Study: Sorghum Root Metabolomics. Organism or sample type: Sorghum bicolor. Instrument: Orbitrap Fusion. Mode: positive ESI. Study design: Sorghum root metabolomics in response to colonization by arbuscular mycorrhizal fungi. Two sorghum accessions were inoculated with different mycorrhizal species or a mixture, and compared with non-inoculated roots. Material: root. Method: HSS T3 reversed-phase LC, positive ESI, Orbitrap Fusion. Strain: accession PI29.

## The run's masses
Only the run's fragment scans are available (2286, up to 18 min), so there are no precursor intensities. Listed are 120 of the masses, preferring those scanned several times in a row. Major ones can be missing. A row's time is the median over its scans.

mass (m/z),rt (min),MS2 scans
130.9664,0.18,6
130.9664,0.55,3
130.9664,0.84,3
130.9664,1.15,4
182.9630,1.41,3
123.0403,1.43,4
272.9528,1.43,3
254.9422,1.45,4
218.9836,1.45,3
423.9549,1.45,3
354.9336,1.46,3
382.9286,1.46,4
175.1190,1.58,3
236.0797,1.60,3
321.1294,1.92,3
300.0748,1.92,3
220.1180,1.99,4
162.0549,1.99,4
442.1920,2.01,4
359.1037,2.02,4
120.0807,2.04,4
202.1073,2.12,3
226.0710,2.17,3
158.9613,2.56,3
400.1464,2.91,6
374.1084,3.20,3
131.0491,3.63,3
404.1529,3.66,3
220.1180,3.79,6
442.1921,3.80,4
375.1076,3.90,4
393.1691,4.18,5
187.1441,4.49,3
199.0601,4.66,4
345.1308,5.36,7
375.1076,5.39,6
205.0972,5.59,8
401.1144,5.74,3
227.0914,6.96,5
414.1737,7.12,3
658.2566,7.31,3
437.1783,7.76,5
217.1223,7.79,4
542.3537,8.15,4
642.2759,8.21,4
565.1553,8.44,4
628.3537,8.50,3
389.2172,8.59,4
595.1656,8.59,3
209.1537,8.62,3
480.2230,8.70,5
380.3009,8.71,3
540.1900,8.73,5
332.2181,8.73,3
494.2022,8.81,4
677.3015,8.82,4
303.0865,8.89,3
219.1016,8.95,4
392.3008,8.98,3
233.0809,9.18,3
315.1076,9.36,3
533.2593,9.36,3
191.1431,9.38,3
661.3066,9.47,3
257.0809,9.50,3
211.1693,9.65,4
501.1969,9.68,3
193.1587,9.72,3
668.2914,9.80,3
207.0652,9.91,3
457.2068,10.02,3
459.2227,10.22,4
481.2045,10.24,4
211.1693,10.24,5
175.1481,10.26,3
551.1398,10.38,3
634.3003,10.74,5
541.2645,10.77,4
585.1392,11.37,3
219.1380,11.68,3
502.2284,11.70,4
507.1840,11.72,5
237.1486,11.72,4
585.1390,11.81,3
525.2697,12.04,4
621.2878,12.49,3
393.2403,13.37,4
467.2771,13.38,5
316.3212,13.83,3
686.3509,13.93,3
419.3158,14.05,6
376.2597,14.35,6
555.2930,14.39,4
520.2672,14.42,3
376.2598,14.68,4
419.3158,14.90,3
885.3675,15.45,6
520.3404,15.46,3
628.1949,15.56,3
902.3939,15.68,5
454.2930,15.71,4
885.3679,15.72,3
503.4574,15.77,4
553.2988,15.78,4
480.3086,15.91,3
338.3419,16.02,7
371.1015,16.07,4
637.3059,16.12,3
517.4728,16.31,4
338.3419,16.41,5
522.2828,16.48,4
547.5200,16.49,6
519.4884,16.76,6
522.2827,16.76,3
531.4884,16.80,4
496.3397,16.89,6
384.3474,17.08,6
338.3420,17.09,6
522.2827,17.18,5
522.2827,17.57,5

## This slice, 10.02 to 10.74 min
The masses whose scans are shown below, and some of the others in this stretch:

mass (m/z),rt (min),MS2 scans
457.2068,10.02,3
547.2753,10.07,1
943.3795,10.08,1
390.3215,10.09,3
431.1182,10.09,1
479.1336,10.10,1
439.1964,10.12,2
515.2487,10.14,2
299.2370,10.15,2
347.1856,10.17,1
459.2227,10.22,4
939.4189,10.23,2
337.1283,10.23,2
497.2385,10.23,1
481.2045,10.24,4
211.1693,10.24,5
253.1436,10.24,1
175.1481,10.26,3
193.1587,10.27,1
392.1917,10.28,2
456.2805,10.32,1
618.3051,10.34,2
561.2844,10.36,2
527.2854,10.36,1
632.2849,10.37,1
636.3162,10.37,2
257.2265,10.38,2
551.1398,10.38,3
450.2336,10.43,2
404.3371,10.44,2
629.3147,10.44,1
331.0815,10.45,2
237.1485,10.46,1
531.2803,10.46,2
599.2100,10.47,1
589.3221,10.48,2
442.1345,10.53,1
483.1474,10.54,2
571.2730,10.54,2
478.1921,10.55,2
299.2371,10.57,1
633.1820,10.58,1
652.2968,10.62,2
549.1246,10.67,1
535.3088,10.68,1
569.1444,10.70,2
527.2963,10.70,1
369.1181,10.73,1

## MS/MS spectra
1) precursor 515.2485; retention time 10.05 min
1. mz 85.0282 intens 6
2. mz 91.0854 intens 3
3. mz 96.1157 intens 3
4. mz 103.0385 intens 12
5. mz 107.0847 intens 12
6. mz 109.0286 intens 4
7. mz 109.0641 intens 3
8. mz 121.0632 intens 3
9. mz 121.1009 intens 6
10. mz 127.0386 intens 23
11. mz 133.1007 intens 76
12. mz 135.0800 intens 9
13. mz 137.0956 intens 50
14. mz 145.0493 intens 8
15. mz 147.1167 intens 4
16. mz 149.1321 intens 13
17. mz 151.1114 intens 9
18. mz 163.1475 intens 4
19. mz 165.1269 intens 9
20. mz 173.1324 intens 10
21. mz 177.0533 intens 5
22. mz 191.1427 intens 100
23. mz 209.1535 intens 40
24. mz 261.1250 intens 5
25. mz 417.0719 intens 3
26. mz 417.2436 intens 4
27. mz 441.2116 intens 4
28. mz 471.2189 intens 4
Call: Ion C25H39O11+, likely [M+H]+ of C25H38O11; structure open.
Fragment ions: m/z 85.0282 C4H5O2+; m/z 103.0385 C4H7O3+; m/z 107.0847 C8H11+; m/z 109.0286 C6H5O2+; m/z 121.1009 C9H13+; m/z 127.0386 C6H7O3+; m/z 133.1007 C10H13+; m/z 135.0800 C9H11O+; m/z 137.0956 C9H13O+; m/z 145.0493 C6H9O4+; m/z 147.1167 C11H15+; m/z 149.1321 C11H17+; m/z 151.1114 C10H15O+; m/z 163.1475 C12H19+; m/z 165.1269 C11H17O+; m/z 173.1324 C13H17+; m/z 177.0533 C10H9O3+; m/z 191.1427 C13H19O+; m/z 209.1535 C13H21O2+
Possible structures for C25H38O11 [M+H]+ (probability): CC1=CC(=O)CC(C)(C)C1C=CC(C)OC1OC(COC(=O)CC(C)(O)CC(=O)O)C(O)C(O)C1O (in silico) (0.09); CC1=CC(=O)CC(C)(C)C1C=CC(C)OC1OC(CO)C(O)C(OC(=O)CC(C)(O)CC(=O)O)C1O (in silico) (0.07); other (0.84)

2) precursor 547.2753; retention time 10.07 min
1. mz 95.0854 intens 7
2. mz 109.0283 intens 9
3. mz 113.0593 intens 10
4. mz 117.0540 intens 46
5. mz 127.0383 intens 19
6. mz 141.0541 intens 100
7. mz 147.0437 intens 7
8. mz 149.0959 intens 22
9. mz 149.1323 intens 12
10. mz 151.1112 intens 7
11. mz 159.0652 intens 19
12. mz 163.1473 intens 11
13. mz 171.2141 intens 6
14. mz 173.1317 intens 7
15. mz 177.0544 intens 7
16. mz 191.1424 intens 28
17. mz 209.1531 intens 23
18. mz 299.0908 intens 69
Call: Ion C26H43O12+, likely [M+H]+ of C26H42O12; structure open. Likely class: Saccharolipids.
Fragment ions: m/z 95.0854 C7H11+; m/z 109.0283 C6H5O2+; m/z 113.0593 C6H9O2+; m/z 117.0540 C5H9O3+; m/z 127.0383 C6H7O3+; m/z 141.0541 C7H9O3+; m/z 147.0437 C9H7O2+; m/z 149.0959 C10H13O+; m/z 149.1323 C11H17+; m/z 151.1112 C10H15O+; m/z 159.0652 C7H11O4+; m/z 163.1473 C12H19+; m/z 173.1317 C13H17+; m/z 177.0544 C10H9O3+; m/z 191.1424 C13H19O+; m/z 209.1531 C13H21O2+; m/z 299.0908 C17H15O5+

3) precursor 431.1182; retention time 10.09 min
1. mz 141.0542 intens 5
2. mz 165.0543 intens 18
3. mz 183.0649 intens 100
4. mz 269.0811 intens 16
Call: Ion C18H23O12+, likely [M+H]+ of C18H22O12; structure open. Likely class: Organooxygen compounds.
Fragment ions: m/z 141.0542 C7H9O3+; m/z 165.0543 C9H9O3+; m/z 183.0649 C9H11O4+

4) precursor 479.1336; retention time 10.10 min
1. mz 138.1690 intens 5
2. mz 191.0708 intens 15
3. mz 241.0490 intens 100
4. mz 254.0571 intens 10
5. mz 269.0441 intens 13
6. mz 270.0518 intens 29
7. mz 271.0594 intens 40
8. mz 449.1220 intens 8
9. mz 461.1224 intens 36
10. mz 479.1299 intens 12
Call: Ion C26H23O9+, likely [M+H]+ of C26H22O9; structure open.
Fragment ions: m/z 241.0490 C14H9O4+; m/z 269.0441 C15H9O5+; m/z 270.0518 C15H10O5+•; m/z 271.0594 C15H11O5+; m/z 449.1220 C25H21O8+ (loss of CH2O); m/z 461.1224 C26H21O8+ (loss of H2O); m/z 479.1299 C26H23O9+ precursor
Possible structures for C26H22O9 [M+H]+ (probability): COc1cc(C2Oc3ccc4c(=O)c(-c5ccc(O)cc5)coc4c3OC2CO)cc(OC)c1O (in silico) (0.05); COc1cc(C2Oc3cc(O)c4c(=O)cc(-c5ccccc5)oc4c3OC2CO)cc(OC)c1O (in silico) (0.05); COc1cc(C2Oc3cc4oc(-c5ccccc5)cc(=O)c4c(O)c3OC2CO)cc(OC)c1O (in silico) (0.04); COc1cc(C2Oc3ccc(C=C4Oc5cc(O)ccc5C4=O)cc3OC2CO)cc(OC)c1O (0.03); COc1cc(C2Oc3cc4oc(-c5ccc(O)cc5)cc(=O)c4cc3OC2CO)cc(OC)c1O (in silico) (0.03); other (0.80)

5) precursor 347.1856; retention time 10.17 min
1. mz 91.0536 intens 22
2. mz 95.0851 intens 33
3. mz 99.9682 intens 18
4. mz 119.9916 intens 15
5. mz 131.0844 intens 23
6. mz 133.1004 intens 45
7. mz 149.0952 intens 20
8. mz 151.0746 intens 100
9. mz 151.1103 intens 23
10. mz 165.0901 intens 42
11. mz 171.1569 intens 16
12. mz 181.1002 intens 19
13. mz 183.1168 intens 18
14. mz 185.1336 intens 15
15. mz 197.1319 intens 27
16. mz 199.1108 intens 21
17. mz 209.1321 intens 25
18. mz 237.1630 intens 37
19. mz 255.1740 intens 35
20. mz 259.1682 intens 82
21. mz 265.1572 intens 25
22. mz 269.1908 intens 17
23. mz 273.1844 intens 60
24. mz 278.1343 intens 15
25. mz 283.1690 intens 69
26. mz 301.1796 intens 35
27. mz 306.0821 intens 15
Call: The ion is C20H27O5+. Likely class: Prenol lipids.
Fragment ions: m/z 91.0536 C7H7+; m/z 95.0851 C7H11+; m/z 131.0844 C10H11+; m/z 133.1004 C10H13+; m/z 149.0952 C10H13O+; m/z 151.0746 C9H11O2+; m/z 151.1103 C10H15O+; m/z 165.0901 C10H13O2+; m/z 181.1002 C14H13+; m/z 183.1168 C14H15+; m/z 197.1319 C15H17+; m/z 199.1108 C14H15O+; m/z 209.1321 C16H17+; m/z 237.1630 C18H21+; m/z 255.1740 C18H23O+ (loss of C2H4O4); m/z 259.1682 C17H23O2+ (loss of C3H4O3); m/z 265.1572 C19H21O+; m/z 273.1844 C18H25O2+ (loss of C2H2O3); m/z 283.1690 C19H23O2+ (loss of CH2O2 + H2O); m/z 301.1796 C19H25O3+ (loss of CH2O2)

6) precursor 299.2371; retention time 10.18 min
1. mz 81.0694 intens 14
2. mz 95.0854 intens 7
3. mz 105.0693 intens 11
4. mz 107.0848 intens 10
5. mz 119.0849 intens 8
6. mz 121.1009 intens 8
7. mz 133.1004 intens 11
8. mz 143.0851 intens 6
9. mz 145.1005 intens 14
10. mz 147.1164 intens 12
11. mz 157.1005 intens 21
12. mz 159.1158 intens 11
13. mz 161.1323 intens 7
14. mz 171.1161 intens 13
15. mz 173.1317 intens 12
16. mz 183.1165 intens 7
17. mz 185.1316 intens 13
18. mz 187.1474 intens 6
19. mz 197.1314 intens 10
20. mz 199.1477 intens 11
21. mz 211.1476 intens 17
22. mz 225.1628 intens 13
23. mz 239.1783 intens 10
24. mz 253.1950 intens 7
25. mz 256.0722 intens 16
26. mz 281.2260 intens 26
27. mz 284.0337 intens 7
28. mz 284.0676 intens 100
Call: The ion is C21H31O+.
Fragment ions: m/z 81.0694 C6H9+; m/z 95.0854 C7H11+; m/z 105.0693 C8H9+; m/z 107.0848 C8H11+; m/z 119.0849 C9H11+; m/z 121.1009 C9H13+; m/z 133.1004 C10H13+; m/z 143.0851 C11H11+; m/z 145.1005 C11H13+; m/z 147.1164 C11H15+; m/z 157.1005 C12H13+; m/z 159.1158 C12H15+; m/z 161.1323 C12H17+; m/z 171.1161 C13H15+; m/z 173.1317 C13H17+; m/z 183.1165 C14H15+; m/z 185.1316 C14H17+; m/z 187.1474 C14H19+; m/z 197.1314 C15H17+; m/z 199.1477 C15H19+; m/z 211.1476 C16H19+ (loss of C5H12O); m/z 225.1628 C17H21+ (loss of C4H10O); m/z 239.1783 C18H23+ (loss of C3H8O); m/z 253.1950 C19H25+ (loss of C2H6O); m/z 281.2260 C21H29+ (loss of H2O)

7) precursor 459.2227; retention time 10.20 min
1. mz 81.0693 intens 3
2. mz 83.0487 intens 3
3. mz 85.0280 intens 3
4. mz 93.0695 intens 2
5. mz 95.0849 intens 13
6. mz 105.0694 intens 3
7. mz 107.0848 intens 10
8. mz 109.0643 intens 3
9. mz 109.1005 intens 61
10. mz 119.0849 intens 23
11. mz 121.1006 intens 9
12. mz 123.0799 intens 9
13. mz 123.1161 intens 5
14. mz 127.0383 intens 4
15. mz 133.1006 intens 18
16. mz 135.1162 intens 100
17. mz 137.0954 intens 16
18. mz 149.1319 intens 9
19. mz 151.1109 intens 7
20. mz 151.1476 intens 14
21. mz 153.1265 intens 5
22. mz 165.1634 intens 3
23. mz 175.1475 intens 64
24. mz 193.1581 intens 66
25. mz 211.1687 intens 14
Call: [M+H]+ of C22H34O10; a weak lead is CC1=CC(=O)CC(C)(C)C1CCC(C)OC1OC(COC(=O)CC(=O)O)C(O)C(O)C1O or something close to it. Likely class: Fatty Acyls.
Fragment ions: m/z 95.0849 C7H11+; m/z 107.0848 C8H11+; m/z 109.1005 C8H13+; m/z 119.0849 C9H11+; m/z 121.1006 C9H13+; m/z 123.0799 C8H11O+; m/z 123.1161 C9H15+; m/z 127.0383 C6H7O3+; m/z 133.1006 C10H13+; m/z 135.1162 C10H15+; m/z 137.0954 C9H13O+; m/z 149.1319 C11H17+; m/z 151.1109 C10H15O+; m/z 151.1476 C11H19+; m/z 153.1265 C10H17O+; m/z 175.1475 C13H19+; m/z 193.1581 C13H21O+; m/z 211.1687 C13H23O2+

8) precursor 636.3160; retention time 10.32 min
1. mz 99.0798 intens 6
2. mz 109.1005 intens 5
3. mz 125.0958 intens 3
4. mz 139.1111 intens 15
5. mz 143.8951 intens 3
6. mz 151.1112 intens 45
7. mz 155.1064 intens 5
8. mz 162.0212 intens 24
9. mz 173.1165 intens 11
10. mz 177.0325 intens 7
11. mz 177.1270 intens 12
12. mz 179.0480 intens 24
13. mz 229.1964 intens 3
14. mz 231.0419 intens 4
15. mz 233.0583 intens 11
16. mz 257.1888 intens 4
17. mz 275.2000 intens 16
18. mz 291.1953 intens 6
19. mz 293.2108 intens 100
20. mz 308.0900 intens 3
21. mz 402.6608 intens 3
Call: The ion is C28H50N3O11S+. Likely class: Carboxylic acids and derivatives.
Fragment ions: m/z 99.0798 C6H11O+; m/z 109.1005 C8H13+; m/z 139.1111 C9H15O+; m/z 151.1112 C10H15O+; m/z 155.1064 C9H15O2+; m/z 162.0212 C5H8NO3S+; m/z 173.1165 C9H17O3+; m/z 177.1270 C12H17O+; m/z 275.2000 C18H27O2+; m/z 293.2108 C18H29O3+

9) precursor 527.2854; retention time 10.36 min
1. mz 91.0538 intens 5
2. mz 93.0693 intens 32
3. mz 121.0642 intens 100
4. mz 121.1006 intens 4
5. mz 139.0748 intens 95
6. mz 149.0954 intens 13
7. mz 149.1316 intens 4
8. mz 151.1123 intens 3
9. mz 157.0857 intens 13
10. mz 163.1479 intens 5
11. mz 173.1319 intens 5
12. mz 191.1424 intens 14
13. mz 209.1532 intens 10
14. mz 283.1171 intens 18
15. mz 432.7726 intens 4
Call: The ion is C27H43O10+.
Fragment ions: m/z 91.0538 C7H7+; m/z 93.0693 C7H9+; m/z 121.0642 C8H9O+; m/z 121.1006 C9H13+; m/z 139.0748 C8H11O2+; m/z 149.0954 C10H13O+; m/z 157.0857 C8H13O3+; m/z 163.1479 C12H19+; m/z 173.1319 C13H17+; m/z 191.1424 C13H19O+; m/z 209.1532 C13H21O2+; m/z 283.1171 C14H19O6+

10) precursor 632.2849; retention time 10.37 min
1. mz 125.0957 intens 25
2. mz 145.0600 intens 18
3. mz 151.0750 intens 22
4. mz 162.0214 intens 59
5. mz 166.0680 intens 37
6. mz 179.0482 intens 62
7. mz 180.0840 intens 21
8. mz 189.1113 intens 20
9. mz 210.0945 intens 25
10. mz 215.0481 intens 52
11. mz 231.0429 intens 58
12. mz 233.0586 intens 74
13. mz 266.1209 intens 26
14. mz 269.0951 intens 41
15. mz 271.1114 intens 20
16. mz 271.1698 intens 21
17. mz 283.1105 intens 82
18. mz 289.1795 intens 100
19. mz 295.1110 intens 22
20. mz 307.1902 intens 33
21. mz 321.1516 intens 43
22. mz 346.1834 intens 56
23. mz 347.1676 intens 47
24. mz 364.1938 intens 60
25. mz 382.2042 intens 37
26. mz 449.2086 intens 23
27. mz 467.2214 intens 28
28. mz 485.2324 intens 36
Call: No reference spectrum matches. Formula: undetermined. Fragments with one fitting formula: 151.0750 C9H11O2+, 145.0600 C5H9N2O3+, 125.0957 C8H13O+.

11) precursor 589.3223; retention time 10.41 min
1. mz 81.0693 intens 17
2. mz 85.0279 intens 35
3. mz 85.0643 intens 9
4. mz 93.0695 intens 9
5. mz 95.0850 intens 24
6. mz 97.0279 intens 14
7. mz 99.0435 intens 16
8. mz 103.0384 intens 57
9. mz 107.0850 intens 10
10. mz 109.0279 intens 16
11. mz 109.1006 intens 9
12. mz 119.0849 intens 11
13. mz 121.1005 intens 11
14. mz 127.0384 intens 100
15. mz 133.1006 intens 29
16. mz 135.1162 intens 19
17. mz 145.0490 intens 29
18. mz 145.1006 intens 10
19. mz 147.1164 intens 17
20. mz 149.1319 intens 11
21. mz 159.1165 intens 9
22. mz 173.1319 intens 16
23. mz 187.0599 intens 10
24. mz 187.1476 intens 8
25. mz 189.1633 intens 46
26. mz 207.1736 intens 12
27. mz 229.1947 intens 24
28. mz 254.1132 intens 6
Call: The ion is C29H49O12+.
Fragment ions: m/z 81.0693 C6H9+; m/z 85.0279 C4H5O2+; m/z 85.0643 C5H9O+; m/z 93.0695 C7H9+; m/z 95.0850 C7H11+; m/z 97.0279 C5H5O2+; m/z 99.0435 C5H7O2+; m/z 103.0384 C4H7O3+; m/z 107.0850 C8H11+; m/z 109.0279 C6H5O2+; m/z 109.1006 C8H13+; m/z 119.0849 C9H11+; m/z 121.1005 C9H13+; m/z 127.0384 C6H7O3+; m/z 133.1006 C10H13+; m/z 135.1162 C10H15+; m/z 145.0490 C6H9O4+; m/z 145.1006 C11H13+; m/z 147.1164 C11H15+; m/z 149.1319 C11H17+; m/z 159.1165 C12H15+; m/z 173.1319 C13H17+; m/z 187.0599 C8H11O5+; m/z 187.1476 C14H19+; m/z 189.1633 C14H21+; m/z 207.1736 C14H23O+; m/z 229.1947 C17H25+

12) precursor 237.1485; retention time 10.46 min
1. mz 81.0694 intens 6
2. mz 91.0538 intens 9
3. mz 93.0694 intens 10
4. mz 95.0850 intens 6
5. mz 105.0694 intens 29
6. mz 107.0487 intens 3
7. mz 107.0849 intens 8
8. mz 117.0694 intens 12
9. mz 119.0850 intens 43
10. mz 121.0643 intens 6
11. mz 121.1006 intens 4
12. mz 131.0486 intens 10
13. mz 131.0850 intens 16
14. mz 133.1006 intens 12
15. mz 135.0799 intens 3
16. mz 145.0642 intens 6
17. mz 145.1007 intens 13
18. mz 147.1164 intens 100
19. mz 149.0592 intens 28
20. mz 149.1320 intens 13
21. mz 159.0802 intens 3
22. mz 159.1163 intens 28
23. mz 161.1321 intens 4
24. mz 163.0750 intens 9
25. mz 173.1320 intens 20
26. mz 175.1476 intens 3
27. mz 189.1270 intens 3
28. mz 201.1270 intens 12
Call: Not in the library, but it fragments like 3-methylidene-4-[(E)-3-methyl-4-(4-methyl-5-oxooxolan-2-yl)but-2-enyl]oxolan-2-one (C=C1C(=O)OCC1CC=C(C)CC1CC(C)C(=O)O1) offset by -27.9949 = -CO. That gives C14H20O3 ([M+H]+). Treat the relationship as a lead only.
Fragment ions: m/z 81.0694 C6H9+; m/z 91.0538 C7H7+; m/z 93.0694 C7H9+; m/z 95.0850 C7H11+; m/z 105.0694 C8H9+; m/z 107.0849 C8H11+; m/z 117.0694 C9H9+; m/z 119.0850 C9H11+; m/z 121.0643 C8H9O+; m/z 121.1006 C9H13+; m/z 131.0850 C10H11+; m/z 133.1006 C10H13+; m/z 135.0799 C9H11O+; m/z 145.1007 C11H13+ (loss of C3H8O3); m/z 147.1164 C11H15+ (loss of C3H6O3); m/z 149.0592 C9H9O2+ (loss of C5H12O); m/z 159.0802 C11H11O+; m/z 159.1163 C12H15+ (loss of C2H6O3); m/z 163.0750 C10H11O2+ (loss of C4H10O); m/z 173.1320 C13H17+ (loss of CH2O2 + H2O); m/z 175.1476 C13H19+ (loss of CH2O3); m/z 201.1270 C14H17O+ (loss of 2 H2O)

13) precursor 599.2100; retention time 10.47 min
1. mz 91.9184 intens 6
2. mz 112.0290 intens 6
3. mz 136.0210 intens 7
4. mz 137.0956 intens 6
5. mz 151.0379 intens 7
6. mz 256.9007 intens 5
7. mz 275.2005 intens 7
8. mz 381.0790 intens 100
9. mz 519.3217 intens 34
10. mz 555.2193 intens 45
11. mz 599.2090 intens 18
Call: The ion is C26H40KO13+. Another ion of the same compound would help confirm this.

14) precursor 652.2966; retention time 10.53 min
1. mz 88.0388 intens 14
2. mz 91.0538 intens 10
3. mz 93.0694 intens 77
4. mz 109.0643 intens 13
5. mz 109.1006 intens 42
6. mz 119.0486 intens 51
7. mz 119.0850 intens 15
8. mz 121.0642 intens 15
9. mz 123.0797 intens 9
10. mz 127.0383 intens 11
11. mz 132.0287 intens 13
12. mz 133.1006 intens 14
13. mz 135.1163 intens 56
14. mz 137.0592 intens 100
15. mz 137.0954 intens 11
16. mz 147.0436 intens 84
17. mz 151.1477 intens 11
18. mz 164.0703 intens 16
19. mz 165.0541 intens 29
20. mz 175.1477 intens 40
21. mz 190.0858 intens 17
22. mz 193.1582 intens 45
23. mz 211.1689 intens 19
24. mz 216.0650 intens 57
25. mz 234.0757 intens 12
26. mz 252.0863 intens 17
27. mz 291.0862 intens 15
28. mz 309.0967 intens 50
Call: The ion is C32H46NO13+.
Fragment ions: m/z 88.0388 C3H6NO2+; m/z 91.0538 C7H7+; m/z 93.0694 C7H9+; m/z 109.0643 C7H9O+; m/z 109.1006 C8H13+; m/z 119.0486 C8H7O+; m/z 119.0850 C9H11+; m/z 121.0642 C8H9O+; m/z 123.0797 C8H11O+; m/z 127.0383 C6H7O3+; m/z 132.0287 C4H6NO4+; m/z 133.1006 C10H13+; m/z 135.1163 C10H15+; m/z 137.0592 C8H9O2+; m/z 137.0954 C9H13O+; m/z 147.0436 C9H7O2+; m/z 151.1477 C11H19+; m/z 164.0703 C9H10NO2+; m/z 165.0541 C9H9O3+; m/z 175.1477 C13H19+; m/z 190.0858 C11H12NO2+; m/z 193.1582 C13H21O+; m/z 211.1689 C13H23O2+; m/z 216.0650 C12H10NO3+; m/z 234.0757 C12H12NO4+; m/z 252.0863 C12H14NO5+

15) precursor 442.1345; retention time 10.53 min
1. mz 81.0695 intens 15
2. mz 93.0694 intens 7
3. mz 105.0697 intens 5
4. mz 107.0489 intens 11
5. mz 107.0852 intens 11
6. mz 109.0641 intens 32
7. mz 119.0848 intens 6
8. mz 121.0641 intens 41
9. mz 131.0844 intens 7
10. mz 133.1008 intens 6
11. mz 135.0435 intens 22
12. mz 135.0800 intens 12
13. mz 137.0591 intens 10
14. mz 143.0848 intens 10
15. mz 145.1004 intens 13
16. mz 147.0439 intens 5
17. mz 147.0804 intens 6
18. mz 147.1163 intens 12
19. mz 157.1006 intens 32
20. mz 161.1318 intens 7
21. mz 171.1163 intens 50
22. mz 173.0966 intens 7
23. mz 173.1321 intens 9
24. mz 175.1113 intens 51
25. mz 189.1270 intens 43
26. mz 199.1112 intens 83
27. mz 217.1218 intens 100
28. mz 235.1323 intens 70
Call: C19H24NO11+ fits the precursor's mass; [M+NH4]+ of C19H20O11. Structure not assigned.
Fragment ions: m/z 81.0695 C6H9+; m/z 93.0694 C7H9+; m/z 105.0697 C8H9+; m/z 107.0489 C7H7O+; m/z 107.0852 C8H11+; m/z 109.0641 C7H9O+; m/z 119.0848 C9H11+; m/z 121.0641 C8H9O+; m/z 131.0844 C10H11+; m/z 133.1008 C10H13+; m/z 135.0435 C8H7O2+; m/z 135.0800 C9H11O+; m/z 137.0591 C8H9O2+; m/z 143.0848 C11H11+; m/z 145.1004 C11H13+; m/z 147.0439 C9H7O2+; m/z 147.0804 C10H11O+; m/z 147.1163 C11H15+; m/z 157.1006 C12H13+; m/z 161.1318 C12H17+; m/z 171.1163 C13H15+; m/z 173.1321 C13H17+; m/z 175.1113 C12H15O+; m/z 189.1270 C13H17O+; m/z 199.1112 C14H15O+; m/z 217.1218 C14H17O2+; m/z 235.1323 C14H19O3+

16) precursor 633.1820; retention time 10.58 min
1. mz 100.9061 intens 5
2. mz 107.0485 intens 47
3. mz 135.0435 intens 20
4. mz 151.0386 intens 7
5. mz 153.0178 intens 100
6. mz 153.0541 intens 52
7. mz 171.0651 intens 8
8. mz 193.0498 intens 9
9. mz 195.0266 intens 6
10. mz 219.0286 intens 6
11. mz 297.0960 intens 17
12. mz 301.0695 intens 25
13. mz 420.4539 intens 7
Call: Ion C30H33O15+, likely [M+H]+ of C30H32O15; structure open.
Fragment ions: m/z 107.0485 C7H7O+; m/z 135.0435 C8H7O2+; m/z 151.0386 C8H7O3+; m/z 153.0178 C7H5O4+; m/z 153.0541 C8H9O3+; m/z 171.0651 C8H11O4+; m/z 219.0286 C11H7O5+; m/z 297.0960 C14H17O7+; m/z 301.0695 C16H13O6+

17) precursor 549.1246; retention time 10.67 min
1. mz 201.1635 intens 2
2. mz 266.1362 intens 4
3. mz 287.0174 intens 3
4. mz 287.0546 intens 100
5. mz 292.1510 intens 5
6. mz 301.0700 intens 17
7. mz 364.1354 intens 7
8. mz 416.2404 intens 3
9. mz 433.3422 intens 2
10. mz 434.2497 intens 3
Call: Ion formula probably C25H25O14+.
Fragment ions: m/z 287.0546 C15H11O6+; m/z 301.0700 C16H13O6+
Possible structures for C25H24O14 [M+H]+ (probability): COc1c(OC2OC(COC(=O)CC(=O)O)C(O)C(O)C2O)cc2oc(-c3ccc(O)cc3)cc(=O)c2c1O (0.09); O=C(O)CCC(=O)OCC1OC(Oc2cc(O)c3c(=O)c(O)c(-c4ccc(O)cc4)oc3c2)C(O)C(O)C1O (0.03); other (0.88)

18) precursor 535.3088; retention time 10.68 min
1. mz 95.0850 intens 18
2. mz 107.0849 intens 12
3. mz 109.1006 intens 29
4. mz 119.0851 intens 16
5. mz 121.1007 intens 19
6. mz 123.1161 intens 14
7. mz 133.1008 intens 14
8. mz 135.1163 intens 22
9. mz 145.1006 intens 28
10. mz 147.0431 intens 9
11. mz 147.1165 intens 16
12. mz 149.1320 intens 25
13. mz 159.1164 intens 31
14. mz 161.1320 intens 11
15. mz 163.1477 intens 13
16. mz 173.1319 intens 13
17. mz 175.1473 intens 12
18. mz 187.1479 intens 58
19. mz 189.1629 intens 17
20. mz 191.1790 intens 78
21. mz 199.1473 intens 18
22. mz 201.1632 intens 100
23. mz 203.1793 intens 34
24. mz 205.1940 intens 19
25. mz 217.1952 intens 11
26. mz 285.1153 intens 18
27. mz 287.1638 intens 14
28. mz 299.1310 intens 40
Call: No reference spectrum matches. Formula: undetermined. Fragments with one fitting formula: 173.1319 C13H17+, 163.1477 C12H19+, 161.1320 C12H17+, 159.1164 C12H15+, 149.1320 C11H17+, 147.1165 C11H15+, 145.1006 C11H13+, 135.1163 C10H15+, 133.1008 C10H13+, 123.1161 C9H15+, 121.1007 C9H13+, 119.0851 C9H11+, 109.1006 C8H13+, 107.0849 C8H11+, 95.0850 C7H11+.

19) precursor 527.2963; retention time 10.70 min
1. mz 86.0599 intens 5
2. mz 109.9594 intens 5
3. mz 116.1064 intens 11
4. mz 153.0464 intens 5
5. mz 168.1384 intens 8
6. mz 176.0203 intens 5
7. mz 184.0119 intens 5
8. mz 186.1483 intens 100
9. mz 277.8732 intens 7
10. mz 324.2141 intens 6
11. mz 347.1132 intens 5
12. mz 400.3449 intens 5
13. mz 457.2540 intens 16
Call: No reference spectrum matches. Formula: undetermined. Fragments with one fitting formula: 116.1064 C6H14NO+, 86.0599 C4H8NO+.

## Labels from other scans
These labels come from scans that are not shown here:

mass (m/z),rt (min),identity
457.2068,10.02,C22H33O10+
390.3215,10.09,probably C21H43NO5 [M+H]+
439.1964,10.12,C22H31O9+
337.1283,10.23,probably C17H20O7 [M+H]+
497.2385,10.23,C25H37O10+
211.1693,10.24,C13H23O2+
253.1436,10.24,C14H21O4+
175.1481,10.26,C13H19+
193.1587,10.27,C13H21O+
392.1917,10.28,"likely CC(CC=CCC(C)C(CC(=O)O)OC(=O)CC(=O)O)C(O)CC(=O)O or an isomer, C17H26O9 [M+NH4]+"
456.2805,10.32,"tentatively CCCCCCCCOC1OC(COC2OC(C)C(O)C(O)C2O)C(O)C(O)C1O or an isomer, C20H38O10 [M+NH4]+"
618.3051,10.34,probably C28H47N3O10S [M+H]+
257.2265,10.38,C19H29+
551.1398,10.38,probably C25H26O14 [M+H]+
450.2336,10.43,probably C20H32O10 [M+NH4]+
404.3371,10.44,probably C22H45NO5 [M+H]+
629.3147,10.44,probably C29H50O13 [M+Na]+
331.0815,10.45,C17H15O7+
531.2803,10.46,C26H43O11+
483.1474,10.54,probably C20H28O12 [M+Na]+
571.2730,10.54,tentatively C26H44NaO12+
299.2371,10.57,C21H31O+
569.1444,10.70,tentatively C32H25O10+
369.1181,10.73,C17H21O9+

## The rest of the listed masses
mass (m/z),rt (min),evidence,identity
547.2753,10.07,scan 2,probably C26H42O12 [M+H]+
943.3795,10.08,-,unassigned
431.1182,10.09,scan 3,probably C18H22O12 [M+H]+
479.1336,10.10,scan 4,probably C26H22O9 [M+H]+
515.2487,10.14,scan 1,probably C25H38O11 [M+H]+
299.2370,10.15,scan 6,C21H31O+
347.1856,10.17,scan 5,C20H27O5+
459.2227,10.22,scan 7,"tentatively CC1=CC(=O)CC(C)(C)C1CCC(C)OC1OC(COC(=O)CC(=O)O)C(O)C(O)C1O or an isomer, C22H34O10 [M+H]+"
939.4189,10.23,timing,probably [2M+Na]+ of the molecule that gives 459.2227 (C22H34O10)
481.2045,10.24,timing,probably [M+Na]+ of the molecule that gives 459.2227 (C22H34O10)
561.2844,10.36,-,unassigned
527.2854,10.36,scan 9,C27H43O10+
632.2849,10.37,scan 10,unassigned
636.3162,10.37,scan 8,C28H50N3O11S+
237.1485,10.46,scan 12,probably C14H20O3 [M+H]+
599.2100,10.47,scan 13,probably C26H40KO13+
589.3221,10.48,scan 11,C29H49O12+
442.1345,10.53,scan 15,probably C19H20O11 [M+NH4]+
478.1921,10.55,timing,probably [M+NH4]+ of the molecule that gives 483.1474 (C20H28O12)
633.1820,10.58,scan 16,probably C30H32O15 [M+H]+
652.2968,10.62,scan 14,C32H46NO13+
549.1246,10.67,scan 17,tentatively C25H25O14+
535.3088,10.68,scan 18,unassigned
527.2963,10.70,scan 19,unassigned

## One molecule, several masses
- At 10.22 min, 3 masses probably come from one molecule, tentatively CC1=CC(=O)CC(C)(C)C1CCC(C)OC1OC(COC(=O)CC(=O)O)C(O)C(O)C1O or an isomer (C22H34O10): 459.2227 [M+H]+, 481.2045 [M+Na]+ and 939.4189 [2M+Na]+.
- At 10.54 min, 2 masses probably come from one molecule, C20H28O12: 483.1474 [M+Na]+ and 478.1921 [M+NH4]+.